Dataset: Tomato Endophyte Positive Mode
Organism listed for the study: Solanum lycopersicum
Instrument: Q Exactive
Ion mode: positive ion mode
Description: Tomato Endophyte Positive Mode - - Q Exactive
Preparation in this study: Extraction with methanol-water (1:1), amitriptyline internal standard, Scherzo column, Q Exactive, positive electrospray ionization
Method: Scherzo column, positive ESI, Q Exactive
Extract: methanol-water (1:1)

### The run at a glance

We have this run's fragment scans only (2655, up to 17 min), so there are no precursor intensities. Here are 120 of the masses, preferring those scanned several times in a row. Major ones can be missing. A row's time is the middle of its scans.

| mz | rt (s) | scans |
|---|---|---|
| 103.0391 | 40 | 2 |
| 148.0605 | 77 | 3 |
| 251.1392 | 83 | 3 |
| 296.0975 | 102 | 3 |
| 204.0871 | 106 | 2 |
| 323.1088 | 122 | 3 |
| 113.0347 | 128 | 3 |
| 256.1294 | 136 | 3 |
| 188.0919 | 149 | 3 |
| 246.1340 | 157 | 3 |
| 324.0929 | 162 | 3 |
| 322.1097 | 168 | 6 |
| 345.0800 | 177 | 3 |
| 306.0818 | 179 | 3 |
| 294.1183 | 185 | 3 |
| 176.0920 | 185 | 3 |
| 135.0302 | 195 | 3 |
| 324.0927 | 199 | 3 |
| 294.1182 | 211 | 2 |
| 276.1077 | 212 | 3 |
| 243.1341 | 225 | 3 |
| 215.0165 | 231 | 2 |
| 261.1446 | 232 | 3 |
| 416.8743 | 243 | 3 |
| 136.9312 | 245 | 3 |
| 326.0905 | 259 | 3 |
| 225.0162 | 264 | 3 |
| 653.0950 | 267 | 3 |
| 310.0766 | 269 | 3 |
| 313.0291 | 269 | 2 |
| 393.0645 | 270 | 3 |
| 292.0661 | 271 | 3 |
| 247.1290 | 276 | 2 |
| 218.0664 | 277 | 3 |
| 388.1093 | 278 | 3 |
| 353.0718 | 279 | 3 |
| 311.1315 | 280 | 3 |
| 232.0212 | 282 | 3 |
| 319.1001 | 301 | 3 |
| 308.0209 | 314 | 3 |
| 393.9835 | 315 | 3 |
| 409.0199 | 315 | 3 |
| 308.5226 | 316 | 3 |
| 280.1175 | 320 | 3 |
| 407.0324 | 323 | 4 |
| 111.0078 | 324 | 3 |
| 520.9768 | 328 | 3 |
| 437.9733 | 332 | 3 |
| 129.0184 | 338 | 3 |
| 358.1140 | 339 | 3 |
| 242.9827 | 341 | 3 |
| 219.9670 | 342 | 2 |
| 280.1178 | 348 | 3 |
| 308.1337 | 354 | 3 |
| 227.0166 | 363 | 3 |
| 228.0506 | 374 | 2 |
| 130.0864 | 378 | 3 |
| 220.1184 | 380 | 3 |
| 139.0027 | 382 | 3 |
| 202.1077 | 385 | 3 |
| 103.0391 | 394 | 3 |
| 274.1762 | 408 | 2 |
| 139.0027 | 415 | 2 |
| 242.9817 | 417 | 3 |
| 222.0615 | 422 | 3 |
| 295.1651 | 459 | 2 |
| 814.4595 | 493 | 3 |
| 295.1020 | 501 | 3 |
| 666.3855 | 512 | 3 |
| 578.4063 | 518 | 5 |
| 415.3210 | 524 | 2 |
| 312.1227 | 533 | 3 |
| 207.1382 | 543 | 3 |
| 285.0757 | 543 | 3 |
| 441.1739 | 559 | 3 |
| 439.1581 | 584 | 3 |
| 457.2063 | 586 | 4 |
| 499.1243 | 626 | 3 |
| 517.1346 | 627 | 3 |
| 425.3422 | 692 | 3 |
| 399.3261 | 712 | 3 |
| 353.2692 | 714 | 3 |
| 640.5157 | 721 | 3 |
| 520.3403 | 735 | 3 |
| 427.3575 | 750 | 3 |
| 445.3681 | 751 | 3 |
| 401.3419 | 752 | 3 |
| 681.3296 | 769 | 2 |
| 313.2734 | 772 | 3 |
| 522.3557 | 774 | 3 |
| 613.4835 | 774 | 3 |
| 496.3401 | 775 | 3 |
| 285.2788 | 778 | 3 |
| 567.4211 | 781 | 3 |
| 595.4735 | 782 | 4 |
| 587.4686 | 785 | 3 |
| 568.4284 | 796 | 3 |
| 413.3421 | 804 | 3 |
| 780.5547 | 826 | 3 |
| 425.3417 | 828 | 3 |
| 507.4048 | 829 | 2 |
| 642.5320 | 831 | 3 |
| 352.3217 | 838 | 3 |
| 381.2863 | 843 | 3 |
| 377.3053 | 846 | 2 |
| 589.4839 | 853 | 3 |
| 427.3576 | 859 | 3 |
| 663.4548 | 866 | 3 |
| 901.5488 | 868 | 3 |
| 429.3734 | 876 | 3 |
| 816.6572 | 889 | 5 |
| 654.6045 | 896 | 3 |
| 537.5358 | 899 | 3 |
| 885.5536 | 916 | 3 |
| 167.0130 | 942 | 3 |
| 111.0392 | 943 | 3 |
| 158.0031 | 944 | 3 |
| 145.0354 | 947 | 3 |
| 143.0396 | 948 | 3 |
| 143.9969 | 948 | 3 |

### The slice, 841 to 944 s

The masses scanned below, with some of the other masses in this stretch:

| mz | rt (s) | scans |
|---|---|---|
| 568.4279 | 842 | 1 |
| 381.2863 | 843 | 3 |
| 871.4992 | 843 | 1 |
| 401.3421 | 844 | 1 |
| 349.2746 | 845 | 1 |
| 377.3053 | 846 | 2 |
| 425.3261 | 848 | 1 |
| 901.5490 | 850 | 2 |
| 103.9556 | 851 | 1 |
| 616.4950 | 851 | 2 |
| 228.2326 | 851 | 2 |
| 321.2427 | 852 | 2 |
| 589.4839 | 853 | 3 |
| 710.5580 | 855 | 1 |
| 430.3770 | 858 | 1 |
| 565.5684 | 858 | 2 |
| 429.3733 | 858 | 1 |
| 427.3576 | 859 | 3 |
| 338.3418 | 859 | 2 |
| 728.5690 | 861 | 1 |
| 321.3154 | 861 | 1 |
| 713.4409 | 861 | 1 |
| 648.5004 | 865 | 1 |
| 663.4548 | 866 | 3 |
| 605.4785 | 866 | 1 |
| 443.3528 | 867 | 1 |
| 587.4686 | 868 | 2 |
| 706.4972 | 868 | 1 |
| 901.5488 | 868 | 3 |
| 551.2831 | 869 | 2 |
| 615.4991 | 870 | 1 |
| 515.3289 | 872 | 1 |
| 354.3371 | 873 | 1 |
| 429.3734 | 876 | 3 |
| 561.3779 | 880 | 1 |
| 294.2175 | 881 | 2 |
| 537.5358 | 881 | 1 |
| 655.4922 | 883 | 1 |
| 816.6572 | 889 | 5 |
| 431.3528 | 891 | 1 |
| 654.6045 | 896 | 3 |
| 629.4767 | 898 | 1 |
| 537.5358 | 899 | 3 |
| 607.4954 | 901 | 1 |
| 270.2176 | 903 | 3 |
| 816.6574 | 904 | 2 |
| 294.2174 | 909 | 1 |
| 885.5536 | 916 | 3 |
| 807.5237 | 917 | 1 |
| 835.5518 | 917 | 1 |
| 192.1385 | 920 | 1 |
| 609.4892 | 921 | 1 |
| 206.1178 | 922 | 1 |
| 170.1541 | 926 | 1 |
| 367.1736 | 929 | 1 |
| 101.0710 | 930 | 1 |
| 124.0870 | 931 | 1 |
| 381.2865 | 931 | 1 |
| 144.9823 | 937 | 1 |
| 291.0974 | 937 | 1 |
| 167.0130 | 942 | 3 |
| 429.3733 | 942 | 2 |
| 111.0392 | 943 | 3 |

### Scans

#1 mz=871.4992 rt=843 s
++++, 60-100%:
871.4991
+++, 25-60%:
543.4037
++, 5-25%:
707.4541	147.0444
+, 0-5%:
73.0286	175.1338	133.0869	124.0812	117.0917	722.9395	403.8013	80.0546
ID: Small ions: 133.0869 C6H13O3+, 117.0917 C6H13O2+, 73.0286 C3H5O2+. No confident formula. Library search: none.

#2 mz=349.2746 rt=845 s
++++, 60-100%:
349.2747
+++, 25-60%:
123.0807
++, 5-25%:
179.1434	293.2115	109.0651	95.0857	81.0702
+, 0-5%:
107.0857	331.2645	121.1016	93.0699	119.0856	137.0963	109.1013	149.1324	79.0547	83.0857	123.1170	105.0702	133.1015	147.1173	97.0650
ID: Level 3: related to FA 20:3, with +C2H2O (+42.0106 Da). 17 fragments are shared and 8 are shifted. Likely C22H36O3, observed as [M+H]+. The scaffold is a hypothesis.
Fragment ions:
  349.2747 C22H37O3+ precursor
  331.2645 C22H35O2+ (H2O lost)
  293.2115 C18H29O3+ (C4H8 lost)
  179.1434 C12H19O+ (C10H18O2 lost)
  149.1324 C11H17+
  147.1173 C11H15+
  137.0963 C9H13O+
  133.1015 C10H13+
  123.1170 C9H15+
  123.0807 C8H11O+
  121.1016 C9H13+
  119.0856 C9H11+
  109.1013 C8H13+
  109.0651 C7H9O+
  107.0857 C8H11+
  97.0650 C6H9O+
  95.0857 C7H11+
  93.0699 C7H9+
  83.0857 C6H11+
  81.0702 C6H9+
  79.0547 C6H7+

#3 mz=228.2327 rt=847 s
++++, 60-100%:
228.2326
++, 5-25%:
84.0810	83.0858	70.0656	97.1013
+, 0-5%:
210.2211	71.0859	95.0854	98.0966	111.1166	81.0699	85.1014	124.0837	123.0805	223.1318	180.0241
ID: Likely formula C14H29NO ([M+H]+, ion C14H30NO+). Confidence 0.97.
Chance of each structure for C14H29NO [M+H]+:
  15% N-tetradecylidenehydroxylamine, CCCCCCCCCCCCCC=NO
  85% something else
Fragment ions:
  228.2326 C14H30NO+ precursor
  210.2211 C14H28N+ (H2O lost)
  111.1166 C8H15+ (C6H15NO lost)
  98.0966 C6H12N+ (C8H18O lost)
  97.1013 C7H13+ (C7H17NO lost)
  95.0854 C7H11+
  85.1014 C6H13+ (C8H17NO lost)
  84.0810 C5H10N+ (C9H20O lost)
  83.0858 C6H11+ (C8H19NO lost)
  81.0699 C6H9+
  71.0859 C5H11+ (C9H19NO lost)
  70.0656 C4H8N+ (C10H22O lost)

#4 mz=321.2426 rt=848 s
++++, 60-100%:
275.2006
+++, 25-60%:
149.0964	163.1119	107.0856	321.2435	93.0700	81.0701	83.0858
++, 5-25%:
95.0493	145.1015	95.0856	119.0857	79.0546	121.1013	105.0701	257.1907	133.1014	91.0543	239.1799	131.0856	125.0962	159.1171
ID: Composition C20H33O3+; not identified further. Confidence 1.00.
Fragment ions:
  321.2435 C20H33O3+ precursor
  275.2006 C18H27O2+ (C2H6O lost)
  257.1907 C18H25O+
  239.1799 C18H23+
  163.1119 C11H15O+ (C9H18O2 lost)
  159.1171 C12H15+ (C8H18O3 lost)
  149.0964 C10H13O+ (C10H20O2 lost)
  145.1015 C11H13+ (C9H20O3 lost)
  133.1014 C10H13+ (C10H20O3 lost)
  131.0856 C10H11+ (C10H22O3 lost)
  125.0962 C8H13O+ (C12H20O2 lost)
  121.1013 C9H13+
  119.0857 C9H11+
  107.0856 C8H11+
  105.0701 C8H9+
  95.0856 C7H11+
  95.0493 C6H7O+
  93.0700 C7H9+
  91.0543 C7H7+
  83.0858 C6H11+
  81.0701 C6H9+
  79.0546 C6H7+

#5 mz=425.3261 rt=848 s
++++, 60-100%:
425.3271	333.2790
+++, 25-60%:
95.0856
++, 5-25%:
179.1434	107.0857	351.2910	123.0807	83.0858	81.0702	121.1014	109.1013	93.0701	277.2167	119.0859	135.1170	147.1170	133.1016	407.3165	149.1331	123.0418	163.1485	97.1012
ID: Likely formula C25H44O5 ([M+H]+, ion C25H45O5+). Confidence 0.82. Likely class: Fatty Acyls.
Chance of each structure for C25H44O5 [M+H]+:
  8% CCCCCc1oc(CCCCCCCCCCC(=O)OCC(O)CO)c(C)c1C (in silico)
  3% CCCCCc1oc(CCCCCCCCCCC(=O)OC(CO)CO)c(C)c1C (in silico)
  89% something else
Fragment ions:
  425.3271 C25H45O5+ precursor
  407.3165 C25H43O4+ (H2O lost)
  351.2910 C22H39O3+ (C3H6O2 lost)
  333.2790 C22H37O2+ (C3H8O3 lost)
  277.2167 C18H29O2+ (C7H16O3 lost)
  179.1434 C12H19O+
  163.1485 C12H19+
  149.1331 C11H17+
  147.1170 C11H15+
  135.1170 C10H15+
  133.1016 C10H13+
  123.0807 C8H11O+
  121.1014 C9H13+
  119.0859 C9H11+
  109.1013 C8H13+
  107.0857 C8H11+
  97.1012 C7H13+
  95.0856 C7H11+
  93.0701 C7H9+
  83.0858 C6H11+
  81.0702 C6H9+

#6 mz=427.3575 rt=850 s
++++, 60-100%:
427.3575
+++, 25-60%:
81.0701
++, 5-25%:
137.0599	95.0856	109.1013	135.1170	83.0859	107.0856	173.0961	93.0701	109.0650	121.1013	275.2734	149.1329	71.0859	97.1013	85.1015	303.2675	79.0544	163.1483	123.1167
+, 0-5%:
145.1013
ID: Composition C29H47O2+; not identified further. Confidence 1.00. Likely class: Steroids and steroid derivatives.
Fragment ions:
  427.3575 C29H47O2+ precursor
  303.2675 C21H35O+ (C8H12O lost)
  275.2734 C20H35+ (C9H12O2 lost)
  173.0961 C12H13O+
  163.1483 C12H19+
  149.1329 C11H17+
  145.1013 C11H13+
  137.0599 C8H9O2+
  135.1170 C10H15+
  123.1167 C9H15+
  121.1013 C9H13+
  109.1013 C8H13+
  109.0650 C7H9O+
  107.0856 C8H11+
  97.1013 C7H13+
  95.0856 C7H11+
  93.0701 C7H9+
  85.1015 C6H13+
  83.0859 C6H11+
  81.0701 C6H9+
  79.0544 C6H7+
  71.0859 C5H11+

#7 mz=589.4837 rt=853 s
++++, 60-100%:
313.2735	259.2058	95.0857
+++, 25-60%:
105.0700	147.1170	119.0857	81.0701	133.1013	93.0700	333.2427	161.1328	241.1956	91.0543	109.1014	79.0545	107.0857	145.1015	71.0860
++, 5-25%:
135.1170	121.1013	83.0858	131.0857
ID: Likely formula C37H64O5 ([M+H]+, ion C37H65O5+). Confidence 0.91. Likely class: Glycerolipids.
Fragment ions:
  333.2427 C21H33O3+
  313.2735 C19H37O3+
  259.2058 C18H27O+
  241.1956 C18H25+
  161.1328 C12H17+
  147.1170 C11H15+
  145.1015 C11H13+
  135.1170 C10H15+
  133.1013 C10H13+
  131.0857 C10H11+
  121.1013 C9H13+
  119.0857 C9H11+
  109.1014 C8H13+
  107.0857 C8H11+
  105.0700 C8H9+
  95.0857 C7H11+
  93.0700 C7H9+
  91.0543 C7H7+
  83.0858 C6H11+
  81.0701 C6H9+
  79.0545 C6H7+
  71.0860 C5H11+

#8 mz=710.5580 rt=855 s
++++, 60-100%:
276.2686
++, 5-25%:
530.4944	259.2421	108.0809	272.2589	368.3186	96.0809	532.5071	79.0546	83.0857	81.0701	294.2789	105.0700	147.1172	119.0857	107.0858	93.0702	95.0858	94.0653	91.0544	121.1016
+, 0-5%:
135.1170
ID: Composition C41H76NO8+; not identified further. Confidence 0.98. Likely class: Sphingolipids.
Fragment ions:
  530.4944 C35H64NO2+ (C6H12O6 lost)
  294.2789 C19H36NO+
  276.2686 C19H34N+
  272.2589 C16H34NO2+
  259.2421 C19H31+
  147.1172 C11H15+
  135.1170 C10H15+
  121.1016 C9H13+
  119.0857 C9H11+
  108.0809 C7H10N+
  107.0858 C8H11+
  105.0700 C8H9+
  96.0809 C6H10N+
  95.0858 C7H11+
  94.0653 C6H8N+
  93.0702 C7H9+
  91.0544 C7H7+
  83.0857 C6H11+
  81.0701 C6H9+
  79.0546 C6H7+

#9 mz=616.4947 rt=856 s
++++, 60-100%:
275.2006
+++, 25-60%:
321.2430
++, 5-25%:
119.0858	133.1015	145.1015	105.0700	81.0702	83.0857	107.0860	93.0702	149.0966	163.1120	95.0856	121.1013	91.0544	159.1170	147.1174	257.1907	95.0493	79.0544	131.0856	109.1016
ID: Candidate ion formulas, none certain: C38H66NO5+, score 0.86. Top candidate: [M+NH4]+ of C38H62O5. If C38H66NO5+: fragment formulas: 321.2430 C20H33O3+, 275.2006 C18H27O2+, 257.1907 C18H25O+, 163.1120 C11H15O+, 159.1170 C12H15+, 149.0966 C10H13O+, 147.1174 C11H15+, 145.1015 C11H13+, 133.1015 C10H13+, 131.0856 C10H11+, 121.1013 C9H13+, 119.0858 C9H11+, 109.1016 C8H13+, 107.0860 C8H11+, 105.0700 C8H9+, 95.0856 C7H11+, 95.0493 C6H7O+, 93.0702 C7H9+, 91.0544 C7H7+, 83.0857 C6H11+, 81.0702 C6H9+, 79.0544 C6H7+. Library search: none.

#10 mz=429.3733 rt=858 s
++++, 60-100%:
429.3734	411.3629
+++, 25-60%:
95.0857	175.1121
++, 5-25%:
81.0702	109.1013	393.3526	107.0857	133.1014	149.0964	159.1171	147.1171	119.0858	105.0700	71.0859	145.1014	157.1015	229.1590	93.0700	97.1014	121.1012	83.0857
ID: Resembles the [M+H-H2O]+ spectrum of cholestan-6-oxo-3,5-diol (LMST01010126) (CC(C)CCCC(C)C1CCC2C3CC(=O)C4(O)CC(O)CCC4(C)C3CCC12C, m/z 401.3414); the precursor differs by +C2H4. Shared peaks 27, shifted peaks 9. That gives C29H49O2+. Treat the relationship as a lead only.
Fragment ions:
  429.3734 C29H49O2+ precursor
  411.3629 C29H47O+ (H2O lost)
  393.3526 C29H45+ (2 H2O lost)
  175.1121 C12H15O+
  159.1171 C12H15+
  157.1015 C12H13+
  149.0964 C10H13O+
  147.1171 C11H15+
  145.1014 C11H13+
  133.1014 C10H13+
  121.1012 C9H13+
  119.0858 C9H11+
  109.1013 C8H13+
  107.0857 C8H11+
  105.0700 C8H9+
  97.1014 C7H13+
  95.0857 C7H11+
  93.0700 C7H9+
  83.0857 C6H11+
  81.0702 C6H9+
  71.0859 C5H11+

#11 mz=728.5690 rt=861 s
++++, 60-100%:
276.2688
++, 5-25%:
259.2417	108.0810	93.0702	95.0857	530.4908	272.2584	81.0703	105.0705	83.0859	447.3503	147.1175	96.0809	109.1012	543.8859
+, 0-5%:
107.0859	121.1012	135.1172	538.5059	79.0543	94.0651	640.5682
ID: [M+H]+ of HexCer 35:2;O3, C41H77NO9. Confidence 0.92.
Fragment ions:
  276.2688 C19H34N+
  272.2584 C16H34NO2+
  259.2417 C19H31+
  147.1175 C11H15+
  135.1172 C10H15+
  121.1012 C9H13+
  109.1012 C8H13+
  108.0810 C7H10N+
  107.0859 C8H11+
  105.0705 C8H9+
  96.0809 C6H10N+
  95.0857 C7H11+
  94.0651 C6H8N+
  93.0702 C7H9+
  83.0859 C6H11+
  81.0703 C6H9+
  79.0543 C6H7+

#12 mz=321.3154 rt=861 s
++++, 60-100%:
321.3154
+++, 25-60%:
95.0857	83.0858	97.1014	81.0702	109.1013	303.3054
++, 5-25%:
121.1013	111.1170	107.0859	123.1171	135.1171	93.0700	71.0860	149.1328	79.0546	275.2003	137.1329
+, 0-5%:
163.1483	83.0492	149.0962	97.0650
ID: Composition C22H41O+; not identified further. Confidence 1.00. Likely class: Fatty Acyls.
Fragment ions:
  321.3154 C22H41O+ precursor
  303.3054 C22H39+ (H2O lost)
  163.1483 C12H19+ (C10H22O lost)
  149.1328 C11H17+ (C11H24O lost)
  137.1329 C10H17+ (C12H24O lost)
  135.1171 C10H15+ (C12H26O lost)
  123.1171 C9H15+ (C13H26O lost)
  121.1013 C9H13+
  111.1170 C8H15+
  109.1013 C8H13+
  107.0859 C8H11+
  97.1014 C7H13+
  97.0650 C6H9O+
  95.0857 C7H11+
  93.0700 C7H9+
  83.0858 C6H11+
  83.0492 C5H7O+
  81.0702 C6H9+
  79.0546 C6H7+
  71.0860 C5H11+

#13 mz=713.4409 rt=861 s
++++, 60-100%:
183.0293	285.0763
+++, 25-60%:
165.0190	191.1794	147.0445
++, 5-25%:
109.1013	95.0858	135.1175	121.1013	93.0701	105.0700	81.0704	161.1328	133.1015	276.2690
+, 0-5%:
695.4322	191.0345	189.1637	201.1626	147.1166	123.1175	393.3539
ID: Candidate ion formulas, none certain: C45H61O7+, score 0.76; C37H65N2O9S+, score 0.17. Top candidate: [M+H]+ of C45H60O7. If C45H61O7+: peaks explained: 695.4322 C45H59O6+, 285.0763 C16H13O5+, 191.1794 C14H23+, 191.0345 C10H7O4+, 189.1637 C14H21+, 183.0293 C8H7O5+, 165.0190 C8H5O4+, 161.1328 C12H17+, 147.1166 C11H15+, 147.0445 C9H7O2+, 135.1175 C10H15+, 133.1015 C10H13+, 123.1175 C9H15+, 121.1013 C9H13+, 109.1013 C8H13+, 105.0700 C8H9+, 95.0858 C7H11+, 93.0701 C7H9+, 81.0704 C6H9+. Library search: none.

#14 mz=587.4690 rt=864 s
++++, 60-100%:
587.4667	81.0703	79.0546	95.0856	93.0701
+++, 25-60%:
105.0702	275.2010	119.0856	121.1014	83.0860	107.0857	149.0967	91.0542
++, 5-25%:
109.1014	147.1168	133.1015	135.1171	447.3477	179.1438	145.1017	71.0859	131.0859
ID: Level 4: C37H63O5+.
Fragment ions:
  587.4667 C37H63O5+ precursor
  447.3477 C28H47O4+ (C9H16O lost)
  275.2010 C18H27O2+
  179.1438 C12H19O+
  149.0967 C10H13O+
  147.1168 C11H15+
  145.1017 C11H13+
  135.1171 C10H15+
  133.1015 C10H13+
  131.0859 C10H11+
  121.1014 C9H13+
  119.0856 C9H11+
  109.1014 C8H13+
  107.0857 C8H11+
  105.0702 C8H9+
  95.0856 C7H11+
  93.0701 C7H9+
  91.0542 C7H7+
  83.0860 C6H11+
  81.0703 C6H9+
  79.0546 C6H7+
  71.0859 C5H11+

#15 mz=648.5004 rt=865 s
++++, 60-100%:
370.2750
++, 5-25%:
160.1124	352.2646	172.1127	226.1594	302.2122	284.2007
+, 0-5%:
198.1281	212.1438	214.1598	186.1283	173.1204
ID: Small ions: 172.1127 C12H14N+, 160.1124 C11H14N+. Candidate ion formulas, none certain: C42H66NO4+, score 0.30. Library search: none.

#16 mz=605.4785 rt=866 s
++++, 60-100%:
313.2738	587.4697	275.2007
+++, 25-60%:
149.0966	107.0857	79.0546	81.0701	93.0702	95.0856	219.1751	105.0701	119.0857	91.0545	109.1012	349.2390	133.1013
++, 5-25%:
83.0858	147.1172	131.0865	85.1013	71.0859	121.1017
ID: Composition C37H65O6+; not identified further. Confidence 0.92.
Fragment ions:
  587.4697 C37H63O5+ (H2O lost)
  349.2390 C21H33O4+
  313.2738 C19H37O3+
  275.2007 C18H27O2+
  219.1751 C15H23O+
  149.0966 C10H13O+
  147.1172 C11H15+
  133.1013 C10H13+
  131.0865 C10H11+
  121.1017 C9H13+
  119.0857 C9H11+
  109.1012 C8H13+
  107.0857 C8H11+
  105.0701 C8H9+
  95.0856 C7H11+
  93.0702 C7H9+
  91.0545 C7H7+
  85.1013 C6H13+
  83.0858 C6H11+
  81.0701 C6H9+
  79.0546 C6H7+
  71.0859 C5H11+

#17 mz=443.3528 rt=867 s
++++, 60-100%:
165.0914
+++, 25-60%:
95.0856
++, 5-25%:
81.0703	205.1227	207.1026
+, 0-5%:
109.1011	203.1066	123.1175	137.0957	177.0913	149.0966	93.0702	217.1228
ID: Composition C29H47O3+; not identified further. Confidence 1.00. Likely class: Prenol lipids.
Fragment ions:
  207.1026 C12H15O3+
  205.1227 C13H17O2+
  203.1066 C13H15O2+
  165.0914 C10H13O2+
  123.1175 C9H15+
  109.1011 C8H13+
  95.0856 C7H11+
  81.0703 C6H9+

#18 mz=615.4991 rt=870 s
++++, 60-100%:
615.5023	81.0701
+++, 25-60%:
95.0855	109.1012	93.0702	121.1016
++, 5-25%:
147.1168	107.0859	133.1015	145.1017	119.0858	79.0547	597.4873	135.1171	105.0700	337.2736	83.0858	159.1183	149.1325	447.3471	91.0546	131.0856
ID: Likely formula C39H66O5 ([M+H]+, ion C39H67O5+). Confidence 0.93. Likely class: Glycerolipids.
Fragment ions:
  615.5023 C39H67O5+ precursor
  597.4873 C39H65O4+ (H2O lost)
  447.3471 C28H47O4+ (C11H20O lost)
  337.2736 C21H37O3+
  149.1325 C11H17+
  147.1168 C11H15+
  145.1017 C11H13+
  135.1171 C10H15+
  133.1015 C10H13+
  131.0856 C10H11+
  121.1016 C9H13+
  119.0858 C9H11+
  109.1012 C8H13+
  107.0859 C8H11+
  105.0700 C8H9+
  95.0855 C7H11+
  93.0702 C7H9+
  91.0546 C7H7+
  83.0858 C6H11+
  81.0701 C6H9+
  79.0547 C6H7+

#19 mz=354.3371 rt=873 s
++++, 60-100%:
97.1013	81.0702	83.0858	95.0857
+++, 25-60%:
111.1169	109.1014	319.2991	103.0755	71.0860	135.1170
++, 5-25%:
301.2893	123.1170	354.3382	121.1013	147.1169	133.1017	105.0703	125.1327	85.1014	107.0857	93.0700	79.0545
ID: Composition C22H44NO2+; not identified further. Confidence 0.96.
Fragment ions:
  354.3382 C22H44NO2+ precursor
  319.2991 C22H39O+ (H2O + NH3 lost)
  301.2893 C22H37+ (2 H2O + NH3 lost)
  147.1169 C11H15+
  135.1170 C10H15+
  133.1017 C10H13+
  125.1327 C9H17+
  123.1170 C9H15+
  121.1013 C9H13+
  111.1169 C8H15+
  109.1014 C8H13+
  107.0857 C8H11+
  105.0703 C8H9+
  103.0755 C5H11O2+
  97.1013 C7H13+
  95.0857 C7H11+
  93.0700 C7H9+
  85.1014 C6H13+
  83.0858 C6H11+
  81.0702 C6H9+
  79.0545 C6H7+
  71.0860 C5H11+

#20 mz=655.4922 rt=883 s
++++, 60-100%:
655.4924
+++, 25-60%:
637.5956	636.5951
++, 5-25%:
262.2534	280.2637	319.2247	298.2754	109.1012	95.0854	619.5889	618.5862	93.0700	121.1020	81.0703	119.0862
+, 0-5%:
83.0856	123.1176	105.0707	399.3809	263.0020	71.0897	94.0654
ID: Best ion formula, uncertain: C39H68NaO6+. This scan alone may not settle the call. Much of the strong signal is not assigned to this ion.

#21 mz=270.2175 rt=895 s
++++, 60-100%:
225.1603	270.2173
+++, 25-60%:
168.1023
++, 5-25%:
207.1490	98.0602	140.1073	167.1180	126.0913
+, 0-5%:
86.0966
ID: Likely formula C14H27N3O2 ([M+H]+, ion C14H28N3O2+). Confidence 0.90.
Fragment ions:
  270.2173 C14H28N3O2+ precursor
  225.1603 C12H21N2O2+ (C2H7N lost)
  207.1490 C12H19N2O+
  168.1023 C9H14NO2+ (C5H14N2 lost)
  167.1180 C9H15N2O+ (C5H13NO lost)
  140.1073 C8H14NO+ (C6H14N2O lost)
  126.0913 C7H12NO+ (C7H16N2O lost)
  98.0602 C5H8NO+ (C9H20N2O lost)

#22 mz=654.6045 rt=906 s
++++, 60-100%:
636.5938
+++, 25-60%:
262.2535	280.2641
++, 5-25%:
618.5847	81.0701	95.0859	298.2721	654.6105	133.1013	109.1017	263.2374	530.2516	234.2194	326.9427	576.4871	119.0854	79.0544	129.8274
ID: Tentatively the lipid Cer 40:1;O4 (C40H79NO5, [M+H]+). Confidence 0.64.
Fragment ions:
  654.6105 C40H80NO5+ precursor
  636.5938 C40H78NO4+ (H2O lost)
  618.5847 C40H76NO3+ (2 H2O lost)
  280.2641 C18H34NO+
  263.2374 C18H31O+
  262.2535 C18H32N+
  133.1013 C10H13+
  119.0854 C9H11+
  109.1017 C8H13+
  95.0859 C7H11+
  81.0701 C6H9+
  79.0544 C6H7+

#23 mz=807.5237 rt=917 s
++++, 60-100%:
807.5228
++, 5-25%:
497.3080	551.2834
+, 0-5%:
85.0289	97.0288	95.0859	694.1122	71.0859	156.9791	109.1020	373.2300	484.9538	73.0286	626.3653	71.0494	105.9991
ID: Small ions: 109.1020 C8H13+, 97.0288 C5H5O2+, 95.0859 C7H11+, 85.0289 C4H5O2+, 73.0286 C3H5O2+, 71.0859 C5H11+, 71.0494 C4H7O+. No confident formula. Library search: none.

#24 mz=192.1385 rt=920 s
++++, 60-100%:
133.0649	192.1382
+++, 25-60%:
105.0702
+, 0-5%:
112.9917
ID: Composition C12H18NO+; not identified further. Confidence 0.98.
Fragment ions:
  192.1382 C12H18NO+ precursor
  133.0649 C9H9O+ (C3H9N lost)
  105.0702 C8H9+ (C4H9NO lost)

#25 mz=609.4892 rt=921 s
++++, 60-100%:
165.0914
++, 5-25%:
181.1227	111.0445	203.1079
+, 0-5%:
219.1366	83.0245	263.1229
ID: Composition C40H65O4+; not identified further. Confidence 0.92.
Fragment ions:
  203.1079 C13H15O2+
  181.1227 C11H17O2+
  165.0914 C10H13O2+
  111.0445 C6H7O2+

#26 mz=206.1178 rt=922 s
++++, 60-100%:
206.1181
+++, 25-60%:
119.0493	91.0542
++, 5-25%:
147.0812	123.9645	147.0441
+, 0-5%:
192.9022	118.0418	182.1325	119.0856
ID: Composition C12H16NO2+; not identified further. Confidence 1.00.
Fragment ions:
  206.1181 C12H16NO2+ precursor
  147.0812 C10H11O+ (C2H5NO lost)
  147.0441 C9H7O2+ (C3H9N lost)
  119.0856 C9H11+ (C3H5NO2 lost)
  119.0493 C8H7O+ (C4H9NO lost)
  91.0542 C7H7+ (C5H9NO2 lost)

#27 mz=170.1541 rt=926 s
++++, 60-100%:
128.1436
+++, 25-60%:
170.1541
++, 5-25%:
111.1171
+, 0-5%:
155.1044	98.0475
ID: Likely formula C10H19NO ([M+H]+, ion C10H20NO+). Confidence 0.92.
Fragment ions:
  170.1541 C10H20NO+ precursor
  128.1436 C8H18N+ (C2H2O lost)
  111.1171 C8H15+ (C2H5NO lost)

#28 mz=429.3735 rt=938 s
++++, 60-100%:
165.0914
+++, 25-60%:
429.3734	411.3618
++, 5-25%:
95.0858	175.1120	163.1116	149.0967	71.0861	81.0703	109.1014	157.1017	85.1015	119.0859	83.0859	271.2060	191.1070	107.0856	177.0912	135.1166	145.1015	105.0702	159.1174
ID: Composition C29H49O2+; not identified further. Confidence 0.99.
Fragment ions:
  429.3734 C29H49O2+ precursor
  411.3618 C29H47O+ (H2O lost)
  271.2060 C19H27O+ (C10H22O lost)
  191.1070 C12H15O2+
  177.0912 C11H13O2+
  175.1120 C12H15O+
  165.0914 C10H13O2+
  163.1116 C11H15O+
  159.1174 C12H15+
  157.1017 C12H13+
  149.0967 C10H13O+
  145.1015 C11H13+
  135.1166 C10H15+
  119.0859 C9H11+
  109.1014 C8H13+
  107.0856 C8H11+
  105.0702 C8H9+
  95.0858 C7H11+
  85.1015 C6H13+
  83.0859 C6H11+
  81.0703 C6H9+
  71.0861 C5H11+

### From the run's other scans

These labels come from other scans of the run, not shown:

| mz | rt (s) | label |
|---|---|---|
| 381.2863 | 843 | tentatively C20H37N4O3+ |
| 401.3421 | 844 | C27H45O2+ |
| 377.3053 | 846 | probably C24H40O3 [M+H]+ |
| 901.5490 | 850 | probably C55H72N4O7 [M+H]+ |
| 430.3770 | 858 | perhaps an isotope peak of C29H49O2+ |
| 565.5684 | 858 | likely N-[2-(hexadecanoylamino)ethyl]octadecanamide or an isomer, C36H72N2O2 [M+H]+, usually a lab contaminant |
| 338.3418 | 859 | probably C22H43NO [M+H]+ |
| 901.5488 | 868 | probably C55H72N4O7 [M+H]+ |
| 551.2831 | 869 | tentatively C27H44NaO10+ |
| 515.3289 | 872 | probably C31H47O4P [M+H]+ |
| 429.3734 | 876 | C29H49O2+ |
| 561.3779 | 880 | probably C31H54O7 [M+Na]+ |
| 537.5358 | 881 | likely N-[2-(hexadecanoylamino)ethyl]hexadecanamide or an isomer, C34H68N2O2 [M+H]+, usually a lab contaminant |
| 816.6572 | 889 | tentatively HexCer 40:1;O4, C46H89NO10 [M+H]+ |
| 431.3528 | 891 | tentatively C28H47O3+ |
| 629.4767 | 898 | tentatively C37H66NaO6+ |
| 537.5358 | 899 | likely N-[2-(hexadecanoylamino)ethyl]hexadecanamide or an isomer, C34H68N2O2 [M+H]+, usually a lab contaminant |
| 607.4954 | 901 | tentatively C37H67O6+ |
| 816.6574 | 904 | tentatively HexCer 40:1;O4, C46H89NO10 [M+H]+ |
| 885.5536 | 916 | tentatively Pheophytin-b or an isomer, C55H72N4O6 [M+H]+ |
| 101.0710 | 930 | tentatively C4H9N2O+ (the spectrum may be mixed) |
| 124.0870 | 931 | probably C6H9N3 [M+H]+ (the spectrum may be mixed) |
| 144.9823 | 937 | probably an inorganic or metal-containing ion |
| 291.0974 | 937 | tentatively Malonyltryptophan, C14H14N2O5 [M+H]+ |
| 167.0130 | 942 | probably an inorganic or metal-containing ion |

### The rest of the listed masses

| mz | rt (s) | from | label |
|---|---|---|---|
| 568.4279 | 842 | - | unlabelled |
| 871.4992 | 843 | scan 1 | unlabelled |
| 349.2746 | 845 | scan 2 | probably C22H36O3 [M+H]+ |
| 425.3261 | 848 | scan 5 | probably C25H44O5 [M+H]+ |
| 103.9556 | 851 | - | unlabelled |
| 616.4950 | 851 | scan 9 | unlabelled |
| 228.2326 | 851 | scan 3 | probably C14H29NO [M+H]+ |
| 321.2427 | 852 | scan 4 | C20H33O3+ |
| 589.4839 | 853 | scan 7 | probably C37H64O5 [M+H]+ |
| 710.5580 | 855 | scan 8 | C41H76NO8+ |
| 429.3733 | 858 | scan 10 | C29H49O2+ |
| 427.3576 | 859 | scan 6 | C29H47O2+ |
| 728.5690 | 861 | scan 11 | HexCer 35:2;O3, C41H77NO9 [M+H]+ |
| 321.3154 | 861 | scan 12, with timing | probably [M+H-NH3]+ of the molecule that gives 338.3418 (C22H43NO) |
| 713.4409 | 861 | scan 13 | unlabelled |
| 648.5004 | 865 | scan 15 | unlabelled |
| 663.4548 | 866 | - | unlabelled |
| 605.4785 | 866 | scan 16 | C37H65O6+ |
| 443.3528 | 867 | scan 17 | C29H47O3+ |
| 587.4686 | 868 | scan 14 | C37H63O5+ |
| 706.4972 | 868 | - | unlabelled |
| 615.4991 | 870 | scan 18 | probably C39H66O5 [M+H]+ |
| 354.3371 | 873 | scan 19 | C22H44NO2+ |
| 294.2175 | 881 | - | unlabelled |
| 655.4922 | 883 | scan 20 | tentatively C39H68NaO6+ (the spectrum may be mixed) |
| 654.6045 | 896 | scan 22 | tentatively Cer 40:1;O4, C40H79NO5 [M+H]+ |
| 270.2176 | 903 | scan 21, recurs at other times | probably C14H27N3O2 [M+H]+ (perhaps background, or a peak's tail) |
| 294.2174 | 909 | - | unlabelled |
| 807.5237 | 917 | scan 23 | unlabelled |
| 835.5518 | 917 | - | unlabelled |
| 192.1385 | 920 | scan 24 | C12H18NO+ |
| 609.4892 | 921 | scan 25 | C40H65O4+ |
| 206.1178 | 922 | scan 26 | C12H16NO2+ |
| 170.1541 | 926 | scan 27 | probably C10H19NO [M+H]+ |
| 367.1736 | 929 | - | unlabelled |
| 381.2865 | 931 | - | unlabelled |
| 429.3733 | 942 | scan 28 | C29H49O2+ |
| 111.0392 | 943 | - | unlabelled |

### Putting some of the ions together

- At 859 s, 2 masses probably come from one molecule, C22H43NO: 338.3418 [M+H]+ and 321.3154 [M+H-NH3]+.